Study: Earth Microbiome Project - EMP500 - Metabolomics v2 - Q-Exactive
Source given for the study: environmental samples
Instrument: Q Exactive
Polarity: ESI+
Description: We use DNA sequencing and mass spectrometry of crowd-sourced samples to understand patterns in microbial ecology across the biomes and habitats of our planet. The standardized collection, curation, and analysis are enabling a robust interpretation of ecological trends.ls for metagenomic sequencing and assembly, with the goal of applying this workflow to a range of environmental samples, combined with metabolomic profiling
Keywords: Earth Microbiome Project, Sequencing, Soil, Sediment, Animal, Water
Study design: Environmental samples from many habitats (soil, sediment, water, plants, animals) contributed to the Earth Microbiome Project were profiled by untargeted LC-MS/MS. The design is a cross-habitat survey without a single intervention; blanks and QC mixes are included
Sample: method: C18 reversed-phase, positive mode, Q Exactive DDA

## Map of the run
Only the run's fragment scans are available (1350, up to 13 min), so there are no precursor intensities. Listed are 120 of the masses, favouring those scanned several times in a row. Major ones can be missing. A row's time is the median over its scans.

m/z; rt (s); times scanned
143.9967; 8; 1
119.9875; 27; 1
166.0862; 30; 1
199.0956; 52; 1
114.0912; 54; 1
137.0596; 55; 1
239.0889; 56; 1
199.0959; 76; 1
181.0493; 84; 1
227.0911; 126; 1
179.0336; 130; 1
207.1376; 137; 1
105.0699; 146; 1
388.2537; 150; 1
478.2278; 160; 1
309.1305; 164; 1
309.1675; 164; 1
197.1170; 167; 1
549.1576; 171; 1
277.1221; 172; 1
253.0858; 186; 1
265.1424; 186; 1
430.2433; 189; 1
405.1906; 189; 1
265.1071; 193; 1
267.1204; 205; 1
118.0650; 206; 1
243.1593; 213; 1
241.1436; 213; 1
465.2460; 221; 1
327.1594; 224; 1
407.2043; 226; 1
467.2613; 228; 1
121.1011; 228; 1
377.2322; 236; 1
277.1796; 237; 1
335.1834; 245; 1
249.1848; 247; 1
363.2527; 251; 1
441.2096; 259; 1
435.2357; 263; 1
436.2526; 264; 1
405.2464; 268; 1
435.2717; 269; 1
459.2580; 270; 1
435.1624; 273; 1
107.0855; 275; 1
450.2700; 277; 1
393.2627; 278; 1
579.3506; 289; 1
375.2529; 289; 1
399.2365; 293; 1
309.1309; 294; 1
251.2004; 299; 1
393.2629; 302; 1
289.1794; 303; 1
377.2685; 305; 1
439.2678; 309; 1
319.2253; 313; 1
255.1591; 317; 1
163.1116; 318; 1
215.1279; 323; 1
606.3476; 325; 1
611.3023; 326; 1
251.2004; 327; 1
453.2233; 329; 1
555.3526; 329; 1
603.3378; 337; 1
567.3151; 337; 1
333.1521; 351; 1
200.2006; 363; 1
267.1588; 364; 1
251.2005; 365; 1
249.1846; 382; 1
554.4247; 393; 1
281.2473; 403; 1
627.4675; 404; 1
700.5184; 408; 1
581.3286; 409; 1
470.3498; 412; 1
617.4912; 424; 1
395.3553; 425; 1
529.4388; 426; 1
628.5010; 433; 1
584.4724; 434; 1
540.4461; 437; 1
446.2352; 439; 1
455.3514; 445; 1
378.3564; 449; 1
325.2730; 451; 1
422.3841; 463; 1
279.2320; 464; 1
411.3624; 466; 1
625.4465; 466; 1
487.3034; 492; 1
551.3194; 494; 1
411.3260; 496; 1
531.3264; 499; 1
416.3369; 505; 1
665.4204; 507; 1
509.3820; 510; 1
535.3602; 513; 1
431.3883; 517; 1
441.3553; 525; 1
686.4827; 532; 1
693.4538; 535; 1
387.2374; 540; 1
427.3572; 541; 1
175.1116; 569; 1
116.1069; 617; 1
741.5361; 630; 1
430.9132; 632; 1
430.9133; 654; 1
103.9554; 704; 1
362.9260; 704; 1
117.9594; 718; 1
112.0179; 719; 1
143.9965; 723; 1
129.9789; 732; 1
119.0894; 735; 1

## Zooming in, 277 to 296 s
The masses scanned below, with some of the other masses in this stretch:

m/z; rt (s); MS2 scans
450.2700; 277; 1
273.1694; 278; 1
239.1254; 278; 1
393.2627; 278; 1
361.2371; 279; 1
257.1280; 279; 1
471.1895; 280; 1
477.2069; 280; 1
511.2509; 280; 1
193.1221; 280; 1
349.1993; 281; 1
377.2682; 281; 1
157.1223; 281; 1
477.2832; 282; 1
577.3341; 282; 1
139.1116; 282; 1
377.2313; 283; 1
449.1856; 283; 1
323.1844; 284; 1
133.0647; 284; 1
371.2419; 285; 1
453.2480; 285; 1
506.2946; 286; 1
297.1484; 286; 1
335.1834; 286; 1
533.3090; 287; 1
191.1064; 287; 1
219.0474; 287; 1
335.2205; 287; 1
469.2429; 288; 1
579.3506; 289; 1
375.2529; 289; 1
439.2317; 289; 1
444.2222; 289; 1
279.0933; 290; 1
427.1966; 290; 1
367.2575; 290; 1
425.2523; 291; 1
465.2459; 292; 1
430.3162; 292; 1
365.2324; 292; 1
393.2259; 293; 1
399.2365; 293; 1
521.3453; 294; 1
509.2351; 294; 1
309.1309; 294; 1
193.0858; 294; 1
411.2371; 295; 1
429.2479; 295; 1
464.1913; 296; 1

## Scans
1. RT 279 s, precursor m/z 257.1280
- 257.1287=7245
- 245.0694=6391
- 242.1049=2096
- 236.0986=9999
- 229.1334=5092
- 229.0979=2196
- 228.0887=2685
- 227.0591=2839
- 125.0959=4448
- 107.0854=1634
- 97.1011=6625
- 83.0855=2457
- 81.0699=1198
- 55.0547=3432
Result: Ion formula C15H17N2O2+; adduct and structure open. A better scan would help confirm this. Confidence 0.93.
Fragment ions:
- m/z 55.0547 C4H7+
- m/z 81.0699 C6H9+
- m/z 83.0855 C6H11+
- m/z 97.1011 C7H13+
- m/z 107.0854 C8H11+
- m/z 125.0959 C8H13O+
- m/z 228.0887 C13H12N2O2+•
- m/z 229.0979 C13H13N2O2+
- m/z 229.1334 C14H17N2O+
- m/z 242.1049 C14H14N2O2+•
- m/z 257.1287 C15H17N2O2+ precursor

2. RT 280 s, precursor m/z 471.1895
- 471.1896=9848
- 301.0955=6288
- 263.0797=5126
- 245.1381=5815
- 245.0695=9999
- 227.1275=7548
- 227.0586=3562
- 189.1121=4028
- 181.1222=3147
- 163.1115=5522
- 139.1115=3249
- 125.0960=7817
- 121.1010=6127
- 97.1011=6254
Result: Small ions: 163.1115 C11H15O+, 139.1115 C9H15O+, 125.0960 C8H13O+, 97.1011 C7H13+. No confident formula. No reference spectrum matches.

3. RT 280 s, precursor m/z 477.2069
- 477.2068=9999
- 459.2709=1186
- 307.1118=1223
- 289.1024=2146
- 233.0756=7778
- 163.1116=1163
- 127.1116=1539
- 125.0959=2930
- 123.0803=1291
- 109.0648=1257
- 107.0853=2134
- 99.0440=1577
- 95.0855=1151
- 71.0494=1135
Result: Small ions: 163.1116 C11H15O+, 127.1116 C8H15O+, 125.0959 C8H13O+, 123.0803 C8H11O+, 109.0648 C7H9O+, 107.0853 C8H11+, 99.0440 C5H7O2+, 95.0855 C7H11+, 71.0494 C4H7O+. No confident formula. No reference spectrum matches.

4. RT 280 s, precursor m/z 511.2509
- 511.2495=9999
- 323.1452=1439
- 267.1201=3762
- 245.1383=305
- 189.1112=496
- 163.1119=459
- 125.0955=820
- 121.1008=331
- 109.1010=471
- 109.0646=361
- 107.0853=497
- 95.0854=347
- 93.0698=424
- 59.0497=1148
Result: Tentative composition C24H40NaO10+. Confidence 0.88.
Fragment ions:
- m/z 59.0497 C3H7O+
- m/z 93.0698 C7H9+
- m/z 95.0854 C7H11+
- m/z 107.0853 C8H11+
- m/z 109.0646 C7H9O+
- m/z 109.1010 C8H13+
- m/z 125.0955 C8H13O+
- m/z 163.1119 C11H15O+
- m/z 189.1112 C9H17O4+
- m/z 245.1383 C12H21O5+
- m/z 267.1201 C12H20NaO5+
- m/z 511.2495 C24H40NaO10+ precursor

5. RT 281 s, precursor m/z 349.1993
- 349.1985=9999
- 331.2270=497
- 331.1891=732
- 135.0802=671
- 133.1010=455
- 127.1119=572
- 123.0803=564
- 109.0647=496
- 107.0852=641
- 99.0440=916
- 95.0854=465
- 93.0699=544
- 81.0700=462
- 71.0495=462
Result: Mass differences fit H2O to 331.1891. Small ions: 135.0802 C9H11O+, 133.1010 C10H13+, 127.1119 C8H15O+, 123.0803 C8H11O+, 109.0647 C7H9O+, 107.0852 C8H11+, 99.0440 C5H7O2+, 95.0854 C7H11+, 93.0699 C7H9+, 81.0700 C6H9+, 71.0495 C4H7O+. No confident formula. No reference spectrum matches.

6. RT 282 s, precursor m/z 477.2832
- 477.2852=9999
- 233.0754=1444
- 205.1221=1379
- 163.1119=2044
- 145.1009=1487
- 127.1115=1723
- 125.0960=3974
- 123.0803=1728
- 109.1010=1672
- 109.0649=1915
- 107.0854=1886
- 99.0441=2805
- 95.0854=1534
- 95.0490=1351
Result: Small ions: 163.1119 C11H15O+, 145.1009 C11H13+, 127.1115 C8H15O+, 125.0960 C8H13O+, 123.0803 C8H11O+, 109.1010 C8H13+, 109.0649 C7H9O+, 107.0854 C8H11+, 99.0441 C5H7O2+, 95.0854 C7H11+, 95.0490 C6H7O+. Formula candidates: C27H41O7+ 0.15. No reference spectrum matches. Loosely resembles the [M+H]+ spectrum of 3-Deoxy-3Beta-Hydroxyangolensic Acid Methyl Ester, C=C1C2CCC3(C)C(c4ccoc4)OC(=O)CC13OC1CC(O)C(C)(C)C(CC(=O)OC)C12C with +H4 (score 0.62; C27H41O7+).

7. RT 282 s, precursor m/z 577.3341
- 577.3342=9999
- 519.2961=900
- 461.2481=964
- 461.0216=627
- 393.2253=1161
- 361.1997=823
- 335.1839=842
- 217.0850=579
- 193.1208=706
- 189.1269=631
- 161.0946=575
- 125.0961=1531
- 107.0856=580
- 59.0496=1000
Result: Tentative composition C30H50NaO9+. A better scan would help confirm this. Confidence 0.79.
Fragment ions:
- m/z 59.0496 C3H7O+
- m/z 107.0856 C8H11+
- m/z 125.0961 C8H13O+
- m/z 161.0946 C9H14NaO+
- m/z 189.1269 C13H17O+
- m/z 217.0850 C13H13O3+
- m/z 361.1997 C21H29O5+
- m/z 393.2253 C20H34NaO6+
- m/z 577.3342 C30H50NaO9+ precursor

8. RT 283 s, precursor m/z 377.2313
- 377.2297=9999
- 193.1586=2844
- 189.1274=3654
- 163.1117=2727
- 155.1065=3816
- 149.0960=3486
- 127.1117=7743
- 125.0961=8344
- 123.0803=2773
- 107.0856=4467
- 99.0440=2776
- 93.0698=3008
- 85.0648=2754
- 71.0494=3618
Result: Formula candidates: C22H33O5+ 0.70. Assuming C22H33O5+: fragments: 193.1586 C13H21O+, 189.1274 C13H17O+, 163.1117 C11H15O+, 155.1065 C9H15O2+, 149.0960 C10H13O+, 127.1117 C8H15O+, 125.0961 C8H13O+, 123.0803 C8H11O+, 107.0856 C8H11+, 99.0440 C5H7O2+, 93.0698 C7H9+, 85.0648 C5H9O+, 71.0494 C4H7O+. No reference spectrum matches.

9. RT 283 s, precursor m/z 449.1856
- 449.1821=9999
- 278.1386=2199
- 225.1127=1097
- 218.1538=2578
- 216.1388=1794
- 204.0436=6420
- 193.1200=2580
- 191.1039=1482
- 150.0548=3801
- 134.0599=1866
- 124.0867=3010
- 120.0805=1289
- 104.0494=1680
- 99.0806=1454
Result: Small ions: 124.0867 C6H10N3+, 120.0805 C8H10N+, 104.0494 C7H6N+, 99.0806 C6H11O+. Commonly read as 120.0805 (phenylalanine immonium), though other structures fit. No confident formula. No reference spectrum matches.

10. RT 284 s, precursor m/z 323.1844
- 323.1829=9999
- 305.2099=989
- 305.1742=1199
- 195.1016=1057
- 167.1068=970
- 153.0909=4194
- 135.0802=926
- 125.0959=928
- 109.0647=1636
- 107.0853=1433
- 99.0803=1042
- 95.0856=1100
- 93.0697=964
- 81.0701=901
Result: Mass differences fit H2O to 305.1742. Formula candidates: C18H27O5+ 0.83. Assuming C18H27O5+: fragment formulas: 305.1742 C18H25O4+, 195.1016 C11H15O3+, 167.1068 C10H15O2+, 153.0909 C9H13O2+, 135.0802 C9H11O+, 125.0959 C8H13O+, 109.0647 C7H9O+, 107.0853 C8H11+, 99.0803 C6H11O+, 95.0856 C7H11+, 93.0697 C7H9+, 81.0701 C6H9+. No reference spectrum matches. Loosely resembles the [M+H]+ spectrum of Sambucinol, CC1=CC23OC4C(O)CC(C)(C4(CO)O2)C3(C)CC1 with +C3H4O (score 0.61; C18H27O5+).

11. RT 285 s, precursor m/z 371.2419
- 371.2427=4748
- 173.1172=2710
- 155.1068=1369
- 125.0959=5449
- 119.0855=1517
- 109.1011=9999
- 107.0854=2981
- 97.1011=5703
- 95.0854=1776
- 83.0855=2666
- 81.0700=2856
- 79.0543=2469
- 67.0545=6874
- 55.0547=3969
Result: Likely formula C20H34O6 ([M+H]+, ion C20H35O6+). A better scan would help confirm this. Confidence 0.72.
Fragment ions:
- m/z 55.0547 C4H7+
- m/z 67.0545 C5H7+
- m/z 79.0543 C6H7+
- m/z 81.0700 C6H9+
- m/z 83.0855 C6H11+
- m/z 95.0854 C7H11+
- m/z 97.1011 C7H13+
- m/z 107.0854 C8H11+
- m/z 109.1011 C8H13+
- m/z 119.0855 C9H11+
- m/z 125.0959 C8H13O+
- m/z 155.1068 C9H15O2+
- m/z 173.1172 C9H17O3+
- m/z 371.2427 C20H35O6+ precursor

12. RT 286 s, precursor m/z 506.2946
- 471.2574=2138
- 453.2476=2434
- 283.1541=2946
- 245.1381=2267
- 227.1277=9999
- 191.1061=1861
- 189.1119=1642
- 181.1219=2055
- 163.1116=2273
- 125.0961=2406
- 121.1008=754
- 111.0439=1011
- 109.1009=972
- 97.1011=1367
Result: Likely formula C24H40O10 ([M+NH4]+, ion C24H44NO10+). Confidence 0.87.
Fragment ions:
- m/z 97.1011 C7H13+
- m/z 109.1009 C8H13+
- m/z 111.0439 C6H7O2+
- m/z 125.0961 C8H13O+
- m/z 163.1116 C11H15O+
- m/z 181.1219 C11H17O2+
- m/z 189.1119 C9H17O4+
- m/z 191.1061 C12H15O2+
- m/z 227.1277 C12H19O4+
- m/z 245.1381 C12H21O5+
- m/z 283.1541 C15H23O5+
- m/z 453.2476 C24H37O8+
- m/z 471.2574 C24H39O9+

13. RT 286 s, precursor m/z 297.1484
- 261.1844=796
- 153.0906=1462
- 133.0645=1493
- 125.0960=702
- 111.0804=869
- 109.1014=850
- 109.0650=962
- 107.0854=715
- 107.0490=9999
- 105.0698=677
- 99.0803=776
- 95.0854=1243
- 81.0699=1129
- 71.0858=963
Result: Tentative composition C19H21O3+. Confidence 0.66.
Fragment ions:
- m/z 71.0858 C5H11+
- m/z 81.0699 C6H9+
- m/z 95.0854 C7H11+
- m/z 99.0803 C6H11O+
- m/z 105.0698 C8H9+
- m/z 107.0490 C7H7O+
- m/z 107.0854 C8H11+
- m/z 109.0650 C7H9O+
- m/z 109.1014 C8H13+
- m/z 111.0804 C7H11O+
- m/z 125.0960 C8H13O+
- m/z 133.0645 C9H9O+
- m/z 153.0906 C9H13O2+

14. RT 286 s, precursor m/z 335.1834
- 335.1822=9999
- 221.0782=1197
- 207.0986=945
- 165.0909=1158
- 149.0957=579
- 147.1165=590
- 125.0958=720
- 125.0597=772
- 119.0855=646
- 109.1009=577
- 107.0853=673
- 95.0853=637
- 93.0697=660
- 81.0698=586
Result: Tentative composition C17H28NaO5+. This ion alone may not settle the call. Confidence 0.55.
Fragment ions:
- m/z 81.0698 C6H9+
- m/z 93.0697 C7H9+
- m/z 95.0853 C7H11+
- m/z 107.0853 C8H11+
- m/z 109.1009 C8H13+
- m/z 119.0855 C9H11+
- m/z 125.0597 C7H9O2+
- m/z 125.0958 C8H13O+
- m/z 147.1165 C11H15+
- m/z 149.0957 C10H13O+
- m/z 165.0909 C10H13O2+
- m/z 207.0986 C10H16NaO3+
- m/z 221.0782 C10H14NaO4+
- m/z 335.1822 C17H28NaO5+ precursor

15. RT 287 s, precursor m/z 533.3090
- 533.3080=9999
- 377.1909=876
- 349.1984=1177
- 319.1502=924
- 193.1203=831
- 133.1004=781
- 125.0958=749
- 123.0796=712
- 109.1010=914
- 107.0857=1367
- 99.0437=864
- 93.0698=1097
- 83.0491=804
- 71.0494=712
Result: Tentative composition C30H45O8+. A better scan would help confirm this. Confidence 0.57.
Fragment ions:
- m/z 71.0494 C4H7O+
- m/z 83.0491 C5H7O+
- m/z 93.0698 C7H9+
- m/z 99.0437 C5H7O2+
- m/z 107.0857 C8H11+
- m/z 109.1010 C8H13+
- m/z 123.0796 C8H11O+
- m/z 125.0958 C8H13O+
- m/z 133.1004 C10H13+
- m/z 533.3080 C30H45O8+ precursor

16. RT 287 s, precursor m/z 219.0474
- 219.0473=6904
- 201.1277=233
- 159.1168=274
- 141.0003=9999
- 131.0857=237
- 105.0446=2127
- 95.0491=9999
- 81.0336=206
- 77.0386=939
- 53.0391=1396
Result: [M+H]+ of C12H10O2S, probably Diphenylsulfone, O=S(=O)(c1ccccc1)c1ccccc1. Confidence 0.89. Class: Benzene and substituted derivatives.
Fragment ions:
- m/z 53.0391 C4H5+
- m/z 77.0386 C6H5+ phenyl
- m/z 95.0491 C6H7O+
- m/z 141.0003 C6H5O2S+
- m/z 219.0473 C12H11O2S+ precursor
Possible structures for C12H10O2S [M+H]+ (probability):
- 0.89 Diphenylsulfone, O=S(=O)(c1ccccc1)c1ccccc1
- 0.11 something else

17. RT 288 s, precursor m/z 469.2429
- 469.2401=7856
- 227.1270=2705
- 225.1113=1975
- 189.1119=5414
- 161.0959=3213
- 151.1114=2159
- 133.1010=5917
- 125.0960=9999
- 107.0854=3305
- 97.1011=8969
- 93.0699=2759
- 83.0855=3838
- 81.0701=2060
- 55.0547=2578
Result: Tentative composition C24H37O9+. Confidence 0.57.
Fragment ions:
- m/z 55.0547 C4H7+
- m/z 81.0701 C6H9+
- m/z 83.0855 C6H11+
- m/z 93.0699 C7H9+
- m/z 97.1011 C7H13+
- m/z 107.0854 C8H11+
- m/z 125.0960 C8H13O+
- m/z 133.1010 C10H13+
- m/z 151.1114 C10H15O+
- m/z 161.0959 C11H13O+
- m/z 189.1119 C9H17O4+
- m/z 225.1113 C12H17O4+
- m/z 227.1270 C12H19O4+
- m/z 469.2401 C24H37O9+ precursor

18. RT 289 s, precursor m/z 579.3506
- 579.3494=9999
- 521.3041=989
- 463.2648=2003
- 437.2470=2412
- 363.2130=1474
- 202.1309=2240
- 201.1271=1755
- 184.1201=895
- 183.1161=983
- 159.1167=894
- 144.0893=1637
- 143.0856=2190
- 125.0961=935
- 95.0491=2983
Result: Small ions: 159.1167 C12H15+, 143.0856 C11H11+, 125.0961 C8H13O+, 95.0491 C6H7O+. No confident formula. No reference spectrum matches.

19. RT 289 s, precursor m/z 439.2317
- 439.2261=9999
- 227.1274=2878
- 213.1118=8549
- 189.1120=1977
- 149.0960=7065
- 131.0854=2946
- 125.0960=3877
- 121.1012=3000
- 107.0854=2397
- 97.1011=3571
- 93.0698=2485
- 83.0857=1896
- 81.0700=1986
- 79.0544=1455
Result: Formula candidates: C23H35O8+ 0.77. Assuming C23H35O8+: fragment formulas: 227.1274 C12H19O4+, 213.1118 C11H17O4+, 189.1120 C9H17O4+, 149.0960 C10H13O+, 131.0854 C10H11+, 125.0960 C8H13O+, 107.0854 C8H11+, 97.1011 C7H13+, 93.0698 C7H9+, 83.0857 C6H11+, 81.0700 C6H9+, 79.0544 C6H7+. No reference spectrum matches.

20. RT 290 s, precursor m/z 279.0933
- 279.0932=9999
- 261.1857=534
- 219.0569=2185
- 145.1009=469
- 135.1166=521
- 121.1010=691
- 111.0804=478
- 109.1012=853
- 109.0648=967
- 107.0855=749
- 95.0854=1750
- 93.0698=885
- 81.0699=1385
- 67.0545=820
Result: Ion formula C18H16OP+; adduct and structure open.

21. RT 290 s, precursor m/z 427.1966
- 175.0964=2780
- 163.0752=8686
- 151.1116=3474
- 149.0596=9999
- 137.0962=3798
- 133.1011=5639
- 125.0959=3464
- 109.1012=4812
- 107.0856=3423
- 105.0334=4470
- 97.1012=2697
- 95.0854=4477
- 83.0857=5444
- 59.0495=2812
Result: Tentative composition C21H31O9+. This ion alone may not settle the call. Confidence 0.57.
Fragment ions:
- m/z 59.0495 C3H7O+
- m/z 83.0857 C6H11+
- m/z 95.0854 C7H11+
- m/z 97.1012 C7H13+
- m/z 105.0334 C7H5O+
- m/z 107.0856 C8H11+
- m/z 109.1012 C8H13+
- m/z 125.0959 C8H13O+
- m/z 133.1011 C10H13+
- m/z 137.0962 C9H13O+
- m/z 149.0596 C9H9O2+
- m/z 151.1116 C10H15O+
- m/z 163.0752 C10H11O2+
- m/z 175.0964 C8H15O4+

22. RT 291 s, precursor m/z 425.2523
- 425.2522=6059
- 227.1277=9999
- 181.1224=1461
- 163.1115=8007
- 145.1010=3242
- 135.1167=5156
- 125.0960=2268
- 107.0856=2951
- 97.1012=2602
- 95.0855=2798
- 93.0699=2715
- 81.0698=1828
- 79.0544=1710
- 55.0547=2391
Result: Likely formula C23H36O7 ([M+H]+, ion C23H37O7+). Confidence 0.76.
Fragment ions:
- m/z 55.0547 C4H7+
- m/z 79.0544 C6H7+
- m/z 81.0698 C6H9+
- m/z 93.0699 C7H9+
- m/z 95.0855 C7H11+
- m/z 97.1012 C7H13+
- m/z 107.0856 C8H11+
- m/z 125.0960 C8H13O+
- m/z 135.1167 C10H15+
- m/z 145.1010 C11H13+
- m/z 163.1115 C11H15O+
- m/z 181.1224 C11H17O2+
- m/z 227.1277 C12H19O4+
- m/z 425.2522 C23H37O7+ precursor

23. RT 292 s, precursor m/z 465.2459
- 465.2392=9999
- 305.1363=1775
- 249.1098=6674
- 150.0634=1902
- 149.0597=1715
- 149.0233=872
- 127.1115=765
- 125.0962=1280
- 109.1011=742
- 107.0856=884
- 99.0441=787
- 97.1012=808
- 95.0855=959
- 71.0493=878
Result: Small ions: 127.1115 C8H15O+, 125.0962 C8H13O+, 109.1011 C8H13+, 107.0856 C8H11+, 99.0441 C5H7O2+, 97.1012 C7H13+, 95.0855 C7H11+, 71.0493 C4H7O+. Formula candidates: C23H38NaO8+ 0.23. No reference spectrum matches.

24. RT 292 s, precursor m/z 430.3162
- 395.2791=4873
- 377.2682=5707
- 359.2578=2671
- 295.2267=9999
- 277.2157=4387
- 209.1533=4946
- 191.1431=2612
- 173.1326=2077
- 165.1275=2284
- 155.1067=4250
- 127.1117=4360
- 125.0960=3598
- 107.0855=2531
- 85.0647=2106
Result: Likely formula C23H40O6 ([M+NH4]+, ion C23H44NO6+). Confidence 0.88.
Fragment ions:
- m/z 85.0647 C5H9O+
- m/z 107.0855 C8H11+
- m/z 125.0960 C8H13O+
- m/z 127.1117 C8H15O+
- m/z 155.1067 C9H15O2+
- m/z 165.1275 C11H17O+
- m/z 173.1326 C13H17+
- m/z 191.1431 C13H19O+
- m/z 209.1533 C13H21O2+
- m/z 295.2267 C18H31O3+
- m/z 359.2578 C23H35O3+
- m/z 377.2682 C23H37O4+
- m/z 395.2791 C23H39O5+

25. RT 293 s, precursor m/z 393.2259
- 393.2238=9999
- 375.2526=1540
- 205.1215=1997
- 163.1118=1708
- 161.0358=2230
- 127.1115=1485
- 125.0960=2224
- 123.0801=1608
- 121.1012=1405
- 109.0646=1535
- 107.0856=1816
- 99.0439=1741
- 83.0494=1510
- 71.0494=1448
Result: Likely formula C20H34O6 ([M+Na]+, ion C20H34NaO6+). Confidence 0.73.
Fragment ions:
- m/z 71.0494 C4H7O+
- m/z 83.0494 C5H7O+
- m/z 99.0439 C5H7O2+
- m/z 107.0856 C8H11+
- m/z 109.0646 C7H9O+
- m/z 123.0801 C8H11O+
- m/z 125.0960 C8H13O+
- m/z 127.1115 C8H15O+
- m/z 163.1118 C11H15O+
- m/z 205.1215 C13H17O2+
- m/z 393.2238 C20H34NaO6+ precursor

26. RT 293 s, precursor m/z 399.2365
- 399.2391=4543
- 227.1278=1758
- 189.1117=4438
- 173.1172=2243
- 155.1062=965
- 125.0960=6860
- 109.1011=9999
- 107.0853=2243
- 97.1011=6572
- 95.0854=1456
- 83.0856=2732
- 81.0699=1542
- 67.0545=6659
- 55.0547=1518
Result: Likely formula C21H34O7 ([M+H]+, ion C21H35O7+). Confidence 0.72.
Fragment ions:
- m/z 55.0547 C4H7+
- m/z 67.0545 C5H7+
- m/z 81.0699 C6H9+
- m/z 83.0856 C6H11+
- m/z 95.0854 C7H11+
- m/z 97.1011 C7H13+
- m/z 107.0853 C8H11+
- m/z 109.1011 C8H13+
- m/z 125.0960 C8H13O+
- m/z 155.1062 C9H15O2+
- m/z 173.1172 C9H17O3+
- m/z 189.1117 C9H17O4+
- m/z 227.1278 C12H19O4+
- m/z 399.2391 C21H35O7+ precursor

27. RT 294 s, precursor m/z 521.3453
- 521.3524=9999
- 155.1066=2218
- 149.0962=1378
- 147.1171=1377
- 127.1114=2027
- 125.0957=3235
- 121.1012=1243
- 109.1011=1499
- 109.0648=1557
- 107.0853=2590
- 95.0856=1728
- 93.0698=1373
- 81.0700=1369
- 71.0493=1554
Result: Small ions: 155.1066 C9H15O2+, 149.0962 C10H13O+, 147.1171 C11H15+, 127.1114 C8H15O+, 125.0957 C8H13O+, 109.1011 C8H13+, 109.0648 C7H9O+, 107.0853 C8H11+, 95.0856 C7H11+, 93.0698 C7H9+, 81.0700 C6H9+, 71.0493 C4H7O+. Formula candidates: C30H49O7+ 0.28. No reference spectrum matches.

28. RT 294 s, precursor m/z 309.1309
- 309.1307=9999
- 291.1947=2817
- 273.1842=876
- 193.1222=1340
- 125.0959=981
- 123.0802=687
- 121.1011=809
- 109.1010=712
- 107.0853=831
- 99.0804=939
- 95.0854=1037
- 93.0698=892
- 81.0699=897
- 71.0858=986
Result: Tentative composition C14H22NaO6+. Confidence 0.56.
Fragment ions:
- m/z 71.0858 C5H11+
- m/z 81.0699 C6H9+
- m/z 93.0698 C7H9+
- m/z 95.0854 C7H11+
- m/z 99.0804 C6H11O+
- m/z 107.0853 C8H11+
- m/z 109.1010 C8H13+
- m/z 123.0802 C8H11O+
- m/z 125.0959 C8H13O+
- m/z 193.1222 C12H17O2+
- m/z 309.1307 C14H22NaO6+ precursor

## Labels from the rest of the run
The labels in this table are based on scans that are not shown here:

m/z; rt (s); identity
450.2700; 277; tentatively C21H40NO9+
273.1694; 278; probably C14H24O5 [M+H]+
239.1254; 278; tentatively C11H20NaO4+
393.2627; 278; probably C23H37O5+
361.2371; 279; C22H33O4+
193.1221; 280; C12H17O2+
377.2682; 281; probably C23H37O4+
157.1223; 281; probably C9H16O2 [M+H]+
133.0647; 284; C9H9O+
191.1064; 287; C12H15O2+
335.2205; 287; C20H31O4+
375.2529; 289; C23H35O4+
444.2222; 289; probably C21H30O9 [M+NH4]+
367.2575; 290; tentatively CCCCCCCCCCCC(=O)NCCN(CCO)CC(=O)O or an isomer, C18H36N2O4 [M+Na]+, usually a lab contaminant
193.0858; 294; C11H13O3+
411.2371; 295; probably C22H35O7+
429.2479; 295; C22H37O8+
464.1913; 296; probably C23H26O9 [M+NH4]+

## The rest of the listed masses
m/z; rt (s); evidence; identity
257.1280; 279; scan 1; probably C15H17N2O2+
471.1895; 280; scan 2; unknown
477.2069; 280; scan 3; unknown
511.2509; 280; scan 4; tentatively C24H40NaO10+
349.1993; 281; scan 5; unknown
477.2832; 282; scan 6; unknown
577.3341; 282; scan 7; tentatively C30H50NaO9+
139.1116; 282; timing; probably [M+H-H2O]+ of the molecule that gives 157.1223 (C9H16O2)
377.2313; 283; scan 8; unknown
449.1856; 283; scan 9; unknown
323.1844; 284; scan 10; unknown
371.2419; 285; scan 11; probably C20H34O6 [M+H]+
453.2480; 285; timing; probably [M+H-2H2O]+ of the molecule that gives 506.2946 (C24H40O10)
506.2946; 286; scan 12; probably C24H40O10 [M+NH4]+
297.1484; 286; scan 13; tentatively C19H21O3+
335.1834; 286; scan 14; tentatively C17H28NaO5+
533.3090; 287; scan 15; tentatively C30H45O8+
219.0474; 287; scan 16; likely Diphenylsulfone, C12H10O2S [M+H]+, usually a lab contaminant
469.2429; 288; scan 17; tentatively C24H37O9+
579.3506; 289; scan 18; unknown
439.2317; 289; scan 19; unknown
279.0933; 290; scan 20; probably C18H16OP+
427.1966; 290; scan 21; tentatively C21H31O9+
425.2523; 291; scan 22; probably C23H36O7 [M+H]+
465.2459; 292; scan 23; unknown
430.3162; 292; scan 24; probably C23H40O6 [M+NH4]+
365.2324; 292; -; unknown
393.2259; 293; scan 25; probably C20H34O6 [M+Na]+
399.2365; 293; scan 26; probably C21H34O7 [M+H]+
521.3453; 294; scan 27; unknown
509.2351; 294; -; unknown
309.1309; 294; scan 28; tentatively C14H22NaO6+

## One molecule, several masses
- At 281 s, 2 masses probably come from one molecule, C9H16O2: 157.1223 [M+H]+ and 139.1116 [M+H-H2O]+.
- At 286 s, 2 masses probably come from one molecule, C24H40O10: 506.2946 [M+NH4]+ and 453.2480 [M+H-2H2O]+.